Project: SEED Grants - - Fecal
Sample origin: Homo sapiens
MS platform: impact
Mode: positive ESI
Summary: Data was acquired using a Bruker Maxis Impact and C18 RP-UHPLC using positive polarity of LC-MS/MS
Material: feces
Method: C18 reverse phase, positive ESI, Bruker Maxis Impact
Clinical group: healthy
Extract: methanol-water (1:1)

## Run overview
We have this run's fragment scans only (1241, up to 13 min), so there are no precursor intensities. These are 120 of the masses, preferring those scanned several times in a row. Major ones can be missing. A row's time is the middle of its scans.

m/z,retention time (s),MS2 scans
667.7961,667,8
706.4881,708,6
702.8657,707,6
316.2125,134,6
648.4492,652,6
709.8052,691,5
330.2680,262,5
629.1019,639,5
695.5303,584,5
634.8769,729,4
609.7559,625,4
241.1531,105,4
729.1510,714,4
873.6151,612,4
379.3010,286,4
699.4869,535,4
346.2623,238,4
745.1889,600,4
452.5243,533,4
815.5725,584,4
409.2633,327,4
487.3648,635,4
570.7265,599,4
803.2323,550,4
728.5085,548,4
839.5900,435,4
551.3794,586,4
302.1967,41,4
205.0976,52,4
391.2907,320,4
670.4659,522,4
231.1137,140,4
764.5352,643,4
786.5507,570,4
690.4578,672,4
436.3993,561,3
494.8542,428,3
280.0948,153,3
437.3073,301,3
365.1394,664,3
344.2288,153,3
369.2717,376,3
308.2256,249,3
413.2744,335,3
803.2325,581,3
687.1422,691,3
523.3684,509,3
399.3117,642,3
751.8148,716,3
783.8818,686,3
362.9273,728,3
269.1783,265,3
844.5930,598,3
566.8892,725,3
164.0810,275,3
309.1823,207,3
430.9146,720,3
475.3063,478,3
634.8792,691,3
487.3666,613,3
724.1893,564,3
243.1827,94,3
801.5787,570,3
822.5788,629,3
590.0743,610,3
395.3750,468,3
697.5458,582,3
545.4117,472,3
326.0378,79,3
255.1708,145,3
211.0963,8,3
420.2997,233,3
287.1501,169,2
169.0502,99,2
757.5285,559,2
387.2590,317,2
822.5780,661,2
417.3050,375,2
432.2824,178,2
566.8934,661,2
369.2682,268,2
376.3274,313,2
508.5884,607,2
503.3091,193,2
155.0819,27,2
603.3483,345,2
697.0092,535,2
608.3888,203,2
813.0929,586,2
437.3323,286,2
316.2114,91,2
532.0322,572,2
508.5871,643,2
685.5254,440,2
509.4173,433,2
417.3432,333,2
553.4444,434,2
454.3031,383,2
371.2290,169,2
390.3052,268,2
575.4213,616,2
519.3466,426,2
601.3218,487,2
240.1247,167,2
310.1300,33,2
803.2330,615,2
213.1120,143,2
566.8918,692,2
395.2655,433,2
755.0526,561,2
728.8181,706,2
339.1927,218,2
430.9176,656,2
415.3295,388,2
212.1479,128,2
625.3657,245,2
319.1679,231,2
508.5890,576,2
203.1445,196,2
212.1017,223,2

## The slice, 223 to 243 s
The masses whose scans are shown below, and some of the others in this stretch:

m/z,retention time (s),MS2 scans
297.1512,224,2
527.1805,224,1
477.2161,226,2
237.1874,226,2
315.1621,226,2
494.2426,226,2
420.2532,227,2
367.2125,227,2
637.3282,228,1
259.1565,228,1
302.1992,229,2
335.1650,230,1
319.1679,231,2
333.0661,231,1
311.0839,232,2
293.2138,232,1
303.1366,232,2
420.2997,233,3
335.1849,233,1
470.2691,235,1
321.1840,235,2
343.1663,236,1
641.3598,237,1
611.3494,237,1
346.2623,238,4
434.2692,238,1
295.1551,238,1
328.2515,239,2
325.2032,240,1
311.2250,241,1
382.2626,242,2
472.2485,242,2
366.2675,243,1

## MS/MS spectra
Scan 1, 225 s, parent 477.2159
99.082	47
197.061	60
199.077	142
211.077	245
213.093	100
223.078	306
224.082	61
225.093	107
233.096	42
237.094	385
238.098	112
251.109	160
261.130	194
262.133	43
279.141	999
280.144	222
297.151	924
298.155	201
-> Best ion formula, uncertain: C25H33O9+. This spectrum alone may not be enough to confirm it.

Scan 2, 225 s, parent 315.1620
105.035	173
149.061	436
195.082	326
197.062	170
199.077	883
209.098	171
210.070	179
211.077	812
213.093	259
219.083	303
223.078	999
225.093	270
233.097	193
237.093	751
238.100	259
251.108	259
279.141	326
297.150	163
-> Best ion formula, uncertain: C19H23O4+. Another ion of the same compound would help confirm this.

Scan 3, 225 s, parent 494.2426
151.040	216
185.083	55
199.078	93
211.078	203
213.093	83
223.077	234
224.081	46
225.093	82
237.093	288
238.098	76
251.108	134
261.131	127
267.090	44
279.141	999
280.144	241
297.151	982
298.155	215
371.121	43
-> Ion C25H36NO9+, likely [M+NH4]+ of C25H32O9; structure open. (p = 0.97).
Peaks:
  m/z 297.151 C19H21O3+ loss of C6H15NO6
  m/z 251.108 C17H15O2+
  m/z 237.093 C16H13O2+
  m/z 225.093 C15H13O2+
  m/z 223.077 C15H11O2+
  m/z 151.040 C8H7O3+

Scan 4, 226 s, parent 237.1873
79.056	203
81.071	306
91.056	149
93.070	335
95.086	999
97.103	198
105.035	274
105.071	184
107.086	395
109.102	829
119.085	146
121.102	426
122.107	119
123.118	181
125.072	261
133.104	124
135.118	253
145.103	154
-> Ion formula C15H25O2+; adduct and structure open. (p = 1.00).
Peaks:
  m/z 135.118 C10H15+ loss of C5H10O2
  m/z 123.118 C9H15+ loss of C6H10O2
  m/z 121.102 C9H13+ loss of C6H12O2
  m/z 109.102 C8H13+ loss of C7H12O2
  m/z 107.086 C8H11+ loss of C7H14O2
  m/z 95.086 C7H11+ loss of C8H14O2
  m/z 93.070 C7H9+ loss of C8H16O2
  m/z 91.056 C7H7+ loss of C8H18O2
  m/z 81.071 C6H9+ loss of C9H16O2

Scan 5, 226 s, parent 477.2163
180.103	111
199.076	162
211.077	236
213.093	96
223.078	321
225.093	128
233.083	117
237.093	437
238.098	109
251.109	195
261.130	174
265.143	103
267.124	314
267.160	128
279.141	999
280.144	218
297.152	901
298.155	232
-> Comes out with scan 3, and the two masses fit one molecule, C25H32O9, as [M+NH4]+ there and [M+H]+ here. The ion is then C25H33O9+.

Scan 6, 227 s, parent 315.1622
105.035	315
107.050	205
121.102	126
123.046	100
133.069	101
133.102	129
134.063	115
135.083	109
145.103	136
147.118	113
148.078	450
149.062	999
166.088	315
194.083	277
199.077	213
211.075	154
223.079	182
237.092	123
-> Best ion formula, uncertain: C19H23O4+. A better scan would help confirm this. Much of the strong signal is not assigned to this ion.

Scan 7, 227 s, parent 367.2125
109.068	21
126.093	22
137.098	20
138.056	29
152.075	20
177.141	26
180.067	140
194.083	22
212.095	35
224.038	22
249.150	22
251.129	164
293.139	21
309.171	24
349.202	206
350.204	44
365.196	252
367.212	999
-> Best ion formula, uncertain: C18H32NaO6+. A better scan would help confirm this.

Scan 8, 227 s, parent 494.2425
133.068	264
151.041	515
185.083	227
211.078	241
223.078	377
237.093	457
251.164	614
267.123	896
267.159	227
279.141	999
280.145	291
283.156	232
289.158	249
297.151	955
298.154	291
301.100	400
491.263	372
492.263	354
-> Ion formula C25H36NO9+; adduct and structure open. A better scan would help confirm this.

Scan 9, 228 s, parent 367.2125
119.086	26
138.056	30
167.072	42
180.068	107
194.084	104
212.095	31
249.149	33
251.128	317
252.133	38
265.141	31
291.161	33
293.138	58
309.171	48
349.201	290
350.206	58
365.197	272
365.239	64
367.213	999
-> Best ion formula, uncertain: C18H32NaO6+. A better scan would help confirm this.

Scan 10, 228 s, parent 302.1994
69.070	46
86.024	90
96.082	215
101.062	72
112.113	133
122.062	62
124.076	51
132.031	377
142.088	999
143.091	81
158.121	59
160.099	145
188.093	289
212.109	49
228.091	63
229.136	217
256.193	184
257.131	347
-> Ion formula C15H28NO5+; adduct and structure open. A better scan would help confirm this. Much of the strong signal is not assigned to this ion.

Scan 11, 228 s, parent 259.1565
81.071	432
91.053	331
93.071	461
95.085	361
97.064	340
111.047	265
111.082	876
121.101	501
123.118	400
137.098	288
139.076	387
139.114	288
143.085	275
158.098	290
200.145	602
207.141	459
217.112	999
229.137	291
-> By mass alone: 123.118 C9H15+, 121.101 C9H13+, 93.071 C7H9+, 81.071 C6H9+.

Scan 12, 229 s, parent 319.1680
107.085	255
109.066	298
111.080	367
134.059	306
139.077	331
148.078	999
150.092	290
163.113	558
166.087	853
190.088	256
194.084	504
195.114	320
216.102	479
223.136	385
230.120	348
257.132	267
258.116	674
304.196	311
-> Best ion formula, uncertain: C17H23N2O4+. A better scan would help confirm this.

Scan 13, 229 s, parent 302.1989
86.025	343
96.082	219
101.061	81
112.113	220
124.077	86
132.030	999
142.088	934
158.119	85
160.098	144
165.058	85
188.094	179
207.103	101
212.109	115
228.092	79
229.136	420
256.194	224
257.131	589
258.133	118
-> Ion C15H28NO5+, likely [M+H]+ of C15H27NO5; structure open. Much of the strong signal is not assigned to this ion.

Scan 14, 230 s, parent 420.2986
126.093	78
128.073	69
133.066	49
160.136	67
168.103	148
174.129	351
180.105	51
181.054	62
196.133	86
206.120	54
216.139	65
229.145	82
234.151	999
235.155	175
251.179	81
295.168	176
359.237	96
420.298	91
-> By mass alone: 168.103 C9H14NO2+, 126.093 C7H12NO+.

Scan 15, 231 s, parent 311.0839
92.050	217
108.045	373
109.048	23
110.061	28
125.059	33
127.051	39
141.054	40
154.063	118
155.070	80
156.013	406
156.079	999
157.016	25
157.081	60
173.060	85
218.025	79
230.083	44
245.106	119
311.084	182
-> Likely Sulfadimethoxine, COc1cc(NS(=O)(=O)c2ccc(N)cc2)nc(OC)n1 (C12H14N4O4S, [M+H]+). (p = 0.79). Likely class: Benzene and substituted derivatives.
Peaks:
  m/z 311.084 precursor
  m/z 155.070 C8H11O3+ loss of C4H4N4OS
  m/z 154.063 C8H10O3+•
  m/z 141.054 C7H9O3+ loss of C5H6N4OS
  m/z 108.045 C6H6NO+
  m/z 92.050 C6H6N+ from *c1ccc(N)cc1
Candidates for C12H14N4O4S [M+H]+, with the chance of each:
  Sulfadimethoxine, COc1cc(NS(=O)(=O)c2ccc(N)cc2)nc(OC)n1 0.79
  sulphamoprine, COc1cc(OC)nc(NS(=O)(=O)c2ccc(N)cc2)n1 0.09
  Sulfadoxine, COc1ncnc(NS(=O)(=O)c2ccc(N)cc2)c1OC 0.05
  none of these 0.07

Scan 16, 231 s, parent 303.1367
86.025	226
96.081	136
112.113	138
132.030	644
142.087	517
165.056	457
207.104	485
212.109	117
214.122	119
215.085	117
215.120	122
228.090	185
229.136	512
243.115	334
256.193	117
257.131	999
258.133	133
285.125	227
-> Ion C16H19N2O4+, likely [M+H]+ of C16H18N2O4; structure open. A better scan would help confirm this. (p = 0.81).
Peaks:
  m/z 285.125 C16H17N2O3+ loss of H2O
  m/z 243.115 C14H15N2O2+ loss of C2H4O2
  m/z 228.090 C13H12N2O2+•
  m/z 214.122 C14H16NO+ loss of C2H3NO3
  m/z 212.109 C14H14NO+ loss of C2H5NO3
  m/z 207.104 C15H13N+•
  m/z 165.056 C9H9O3+ loss of C7H10N2O
  m/z 142.087 C7H12NO2+ loss of C9H7NO2
  m/z 132.030 C4H6NO4+ loss of C12H13N
  m/z 112.113 C7H14N+ loss of C9H5NO4
  m/z 96.081 C6H10N+
  m/z 86.025 C3H4NO2+

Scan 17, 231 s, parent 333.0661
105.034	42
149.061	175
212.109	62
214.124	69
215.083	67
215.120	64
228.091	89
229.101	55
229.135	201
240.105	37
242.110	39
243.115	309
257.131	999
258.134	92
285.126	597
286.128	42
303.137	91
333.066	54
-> Appears at about the same time as scan 15, and together they fit one molecule, C12H14N4O4S, as [M+H]+ there and [M+Na]+ here. The ion is then C12H14N4NaO4S+.

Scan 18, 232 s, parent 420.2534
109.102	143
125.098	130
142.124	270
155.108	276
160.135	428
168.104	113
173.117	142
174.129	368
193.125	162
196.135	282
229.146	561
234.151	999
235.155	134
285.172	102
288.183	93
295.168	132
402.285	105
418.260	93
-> Best ion formula, uncertain: C22H34N3O5+. A better scan would help confirm this.

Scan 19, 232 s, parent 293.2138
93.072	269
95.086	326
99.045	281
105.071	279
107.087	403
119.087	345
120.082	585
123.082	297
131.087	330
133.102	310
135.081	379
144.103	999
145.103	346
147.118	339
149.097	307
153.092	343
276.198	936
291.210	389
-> By mass alone: 153.092 C9H13O2+, 149.097 C10H13O+, 147.118 C11H15+, 119.087 C9H11+, 107.087 C8H11+, 99.045 C5H7O2+.

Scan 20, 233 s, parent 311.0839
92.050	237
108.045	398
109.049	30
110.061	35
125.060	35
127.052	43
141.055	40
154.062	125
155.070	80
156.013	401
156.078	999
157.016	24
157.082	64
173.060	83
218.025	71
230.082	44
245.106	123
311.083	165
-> Likely Sulfadimethoxine, COc1cc(NS(=O)(=O)c2ccc(N)cc2)nc(OC)n1 (C12H14N4O4S, [M+H]+). (p = 0.79). Likely class: Benzene and substituted derivatives.
Peaks:
  m/z 311.083 precursor
  m/z 155.070 C8H11O3+ loss of C4H4N4OS
  m/z 154.062 C6H8N3O2+ from *Nc1cc(OC)nc(OC)n1
  m/z 141.055 C7H9O3+ loss of C5H6N4OS
  m/z 127.052 C5H7N2O2+ loss of C7H8N2O2S
  m/z 108.045 C6H6NO+
  m/z 92.050 C6H6N+ from *c1ccc(N)cc1
Candidates for C12H14N4O4S [M+H]+, with the chance of each:
  Sulfadimethoxine, COc1cc(NS(=O)(=O)c2ccc(N)cc2)nc(OC)n1 0.79
  sulphamoprine, COc1cc(OC)nc(NS(=O)(=O)c2ccc(N)cc2)n1 0.09
  Sulfadoxine, COc1ncnc(NS(=O)(=O)c2ccc(N)cc2)c1OC 0.05
  none of these 0.07

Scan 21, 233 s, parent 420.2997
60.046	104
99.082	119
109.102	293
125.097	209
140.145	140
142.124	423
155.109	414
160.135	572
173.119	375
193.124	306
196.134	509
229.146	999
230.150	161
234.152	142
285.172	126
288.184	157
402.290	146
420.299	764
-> Precursor loses H2O to 402.290. By mass alone: 160.135 C8H18NO2+, 142.124 C8H16NO+, 140.145 C9H18N+, 125.097 C8H13O+, 109.102 C8H13+, 99.082 C6H11O+.

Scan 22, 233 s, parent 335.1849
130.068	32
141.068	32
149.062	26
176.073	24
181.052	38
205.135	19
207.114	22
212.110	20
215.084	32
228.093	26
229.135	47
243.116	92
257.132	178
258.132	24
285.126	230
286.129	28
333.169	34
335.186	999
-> Best ion formula, uncertain: C17H28NaO5+. This spectrum alone may not be enough to confirm it.

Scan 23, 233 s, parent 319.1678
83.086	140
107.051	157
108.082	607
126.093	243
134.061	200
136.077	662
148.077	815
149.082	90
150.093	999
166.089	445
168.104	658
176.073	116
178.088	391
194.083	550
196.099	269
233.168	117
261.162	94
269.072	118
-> Best ion formula, uncertain: C17H23N2O4+. A better scan would help confirm this.

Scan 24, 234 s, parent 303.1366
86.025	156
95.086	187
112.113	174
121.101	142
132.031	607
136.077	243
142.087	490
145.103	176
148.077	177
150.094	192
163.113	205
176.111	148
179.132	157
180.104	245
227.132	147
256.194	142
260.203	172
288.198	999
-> Ion C16H19N2O4+, likely [M+H]+ of C16H18N2O4; structure open. A better scan would help confirm this. (p = 0.77).
Peaks:
  m/z 227.132 C15H17NO+•
  m/z 148.077 C9H10NO+ loss of C7H9NO3
  m/z 142.087 C7H12NO2+ loss of C9H7NO2
  m/z 136.077 C8H10NO+ loss of C8H9NO3
  m/z 132.031 C7H4N2O+•
  m/z 121.101 C9H13+ loss of C7H6N2O4
  m/z 112.113 C7H14N+ loss of C9H5NO4
  m/z 95.086 C7H11+
  m/z 86.025 C3H4NO2+

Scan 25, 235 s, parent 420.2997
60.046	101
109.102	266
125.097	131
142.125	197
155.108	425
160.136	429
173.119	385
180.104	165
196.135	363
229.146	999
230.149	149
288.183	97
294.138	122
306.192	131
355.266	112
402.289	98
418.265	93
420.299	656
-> By mass alone: 155.108 C9H15O2+, 125.097 C8H13O+, 109.102 C8H13+.

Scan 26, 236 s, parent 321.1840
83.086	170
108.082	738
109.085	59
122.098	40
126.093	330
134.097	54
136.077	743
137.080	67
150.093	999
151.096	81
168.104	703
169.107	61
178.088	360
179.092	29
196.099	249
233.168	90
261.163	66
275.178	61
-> Best ion formula, uncertain: C17H25N2O4+. A better scan would help confirm this.

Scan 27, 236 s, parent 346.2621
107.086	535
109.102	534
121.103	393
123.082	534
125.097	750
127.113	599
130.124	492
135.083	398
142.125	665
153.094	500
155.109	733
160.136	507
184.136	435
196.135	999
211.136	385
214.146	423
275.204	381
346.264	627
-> By mass alone: 127.113 C8H15O+, 123.082 C8H11O+, 109.102 C8H13+, 107.086 C8H11+.

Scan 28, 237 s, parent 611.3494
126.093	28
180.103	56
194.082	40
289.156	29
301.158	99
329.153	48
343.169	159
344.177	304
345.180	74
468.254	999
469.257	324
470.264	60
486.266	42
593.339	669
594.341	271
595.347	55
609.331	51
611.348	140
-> Ion C33H47N4O7+, likely [M+H]+ of C33H46N4O7; structure open. (p = 0.98). Likely class: Tetrapyrroles and derivatives.
Peaks:
  m/z 611.348 precursor
  m/z 486.266 C31H36NO4+
  m/z 470.264 C26H36N3O5+ loss of C7H11NO2
  m/z 344.177 C22H22N3O+
  m/z 180.103 C10H14NO2+
Candidates for C33H46N4O7 [M+H]+, with the chance of each:
  CCC1C(C=C2NC(Cc3[nH]c(CC4NC(=O)C(C(C)O)=C4C)c(C)c3CCC(=O)O)=C(CCC(=O)O)C2C)NC(=O)C1C 0.06
  CC=C1C(O)NC(Cc2[nH]c(C=c3[nH]c(=C(O)C4NC(=O)C(C)C4CC)c(C)c3CCC(=O)O)c(CCC(=O)O)c2C)C1C 0.06
  none of these 0.88

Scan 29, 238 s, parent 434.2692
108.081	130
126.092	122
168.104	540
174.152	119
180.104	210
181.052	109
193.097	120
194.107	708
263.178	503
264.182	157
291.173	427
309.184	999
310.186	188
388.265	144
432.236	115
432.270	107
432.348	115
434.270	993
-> Precursor loses CH2O2 to 388.265. By mass alone: 126.092 C7H12NO+, 108.081 C7H10N+.

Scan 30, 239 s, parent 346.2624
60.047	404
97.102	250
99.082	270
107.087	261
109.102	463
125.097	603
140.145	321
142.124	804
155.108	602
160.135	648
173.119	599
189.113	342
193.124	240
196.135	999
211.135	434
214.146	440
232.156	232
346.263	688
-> By mass alone: 125.097 C8H13O+, 109.102 C8H13+, 107.087 C8H11+, 99.082 C6H11O+, 97.102 C7H13+.

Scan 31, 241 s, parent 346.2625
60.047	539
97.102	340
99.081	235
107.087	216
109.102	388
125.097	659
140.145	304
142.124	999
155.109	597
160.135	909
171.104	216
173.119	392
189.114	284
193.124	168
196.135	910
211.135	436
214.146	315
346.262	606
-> By mass alone: 125.097 C8H13O+, 109.102 C8H13+, 107.087 C8H11+, 99.081 C6H11O+, 97.102 C7H13+.

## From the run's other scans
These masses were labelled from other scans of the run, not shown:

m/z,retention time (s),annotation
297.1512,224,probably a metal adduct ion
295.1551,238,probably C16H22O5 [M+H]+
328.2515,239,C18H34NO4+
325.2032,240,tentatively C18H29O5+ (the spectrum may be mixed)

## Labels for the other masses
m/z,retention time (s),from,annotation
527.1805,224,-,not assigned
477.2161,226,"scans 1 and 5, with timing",probably [M+H]+ of the molecule that gives 494.2426 (C25H32O9)
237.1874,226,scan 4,C15H25O2+
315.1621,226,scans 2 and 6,tentatively C19H23O4+
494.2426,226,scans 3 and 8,probably C25H32O9 [M+NH4]+
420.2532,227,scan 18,tentatively C22H34N3O5+
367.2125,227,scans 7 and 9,tentatively C18H32NaO6+
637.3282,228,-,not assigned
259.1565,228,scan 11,not assigned
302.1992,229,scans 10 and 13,probably C15H27NO5 [M+H]+ (the spectrum may be mixed)
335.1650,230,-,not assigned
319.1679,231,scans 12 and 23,tentatively C17H23N2O4+
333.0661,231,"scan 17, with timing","probably [M+Na]+ of the molecule that gives 311.0839 (likely Sulfadimethoxine), often an added standard"
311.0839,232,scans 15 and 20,"likely Sulfadimethoxine, C12H14N4O4S [M+H]+, often an added standard"
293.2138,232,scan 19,not assigned
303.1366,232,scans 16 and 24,probably C16H18N2O4 [M+H]+
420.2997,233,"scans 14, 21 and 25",not assigned
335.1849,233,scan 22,tentatively C17H28NaO5+
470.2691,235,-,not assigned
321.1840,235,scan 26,tentatively C17H25N2O4+
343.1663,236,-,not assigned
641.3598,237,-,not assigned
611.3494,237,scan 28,probably C33H46N4O7 [M+H]+
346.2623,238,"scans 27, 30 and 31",not assigned
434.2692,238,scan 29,not assigned
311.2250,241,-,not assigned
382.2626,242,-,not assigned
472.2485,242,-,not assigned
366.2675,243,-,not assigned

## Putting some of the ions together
- At 226 s, 2 masses probably come from one molecule, C25H32O9: 494.2426 [M+NH4]+ and 477.2161 [M+H]+.
- At 232 s, 2 masses probably come from one molecule, likely Sulfadimethoxine (C12H14N4O4S), often an added standard: 311.0839 [M+H]+ and 333.0661 [M+Na]+.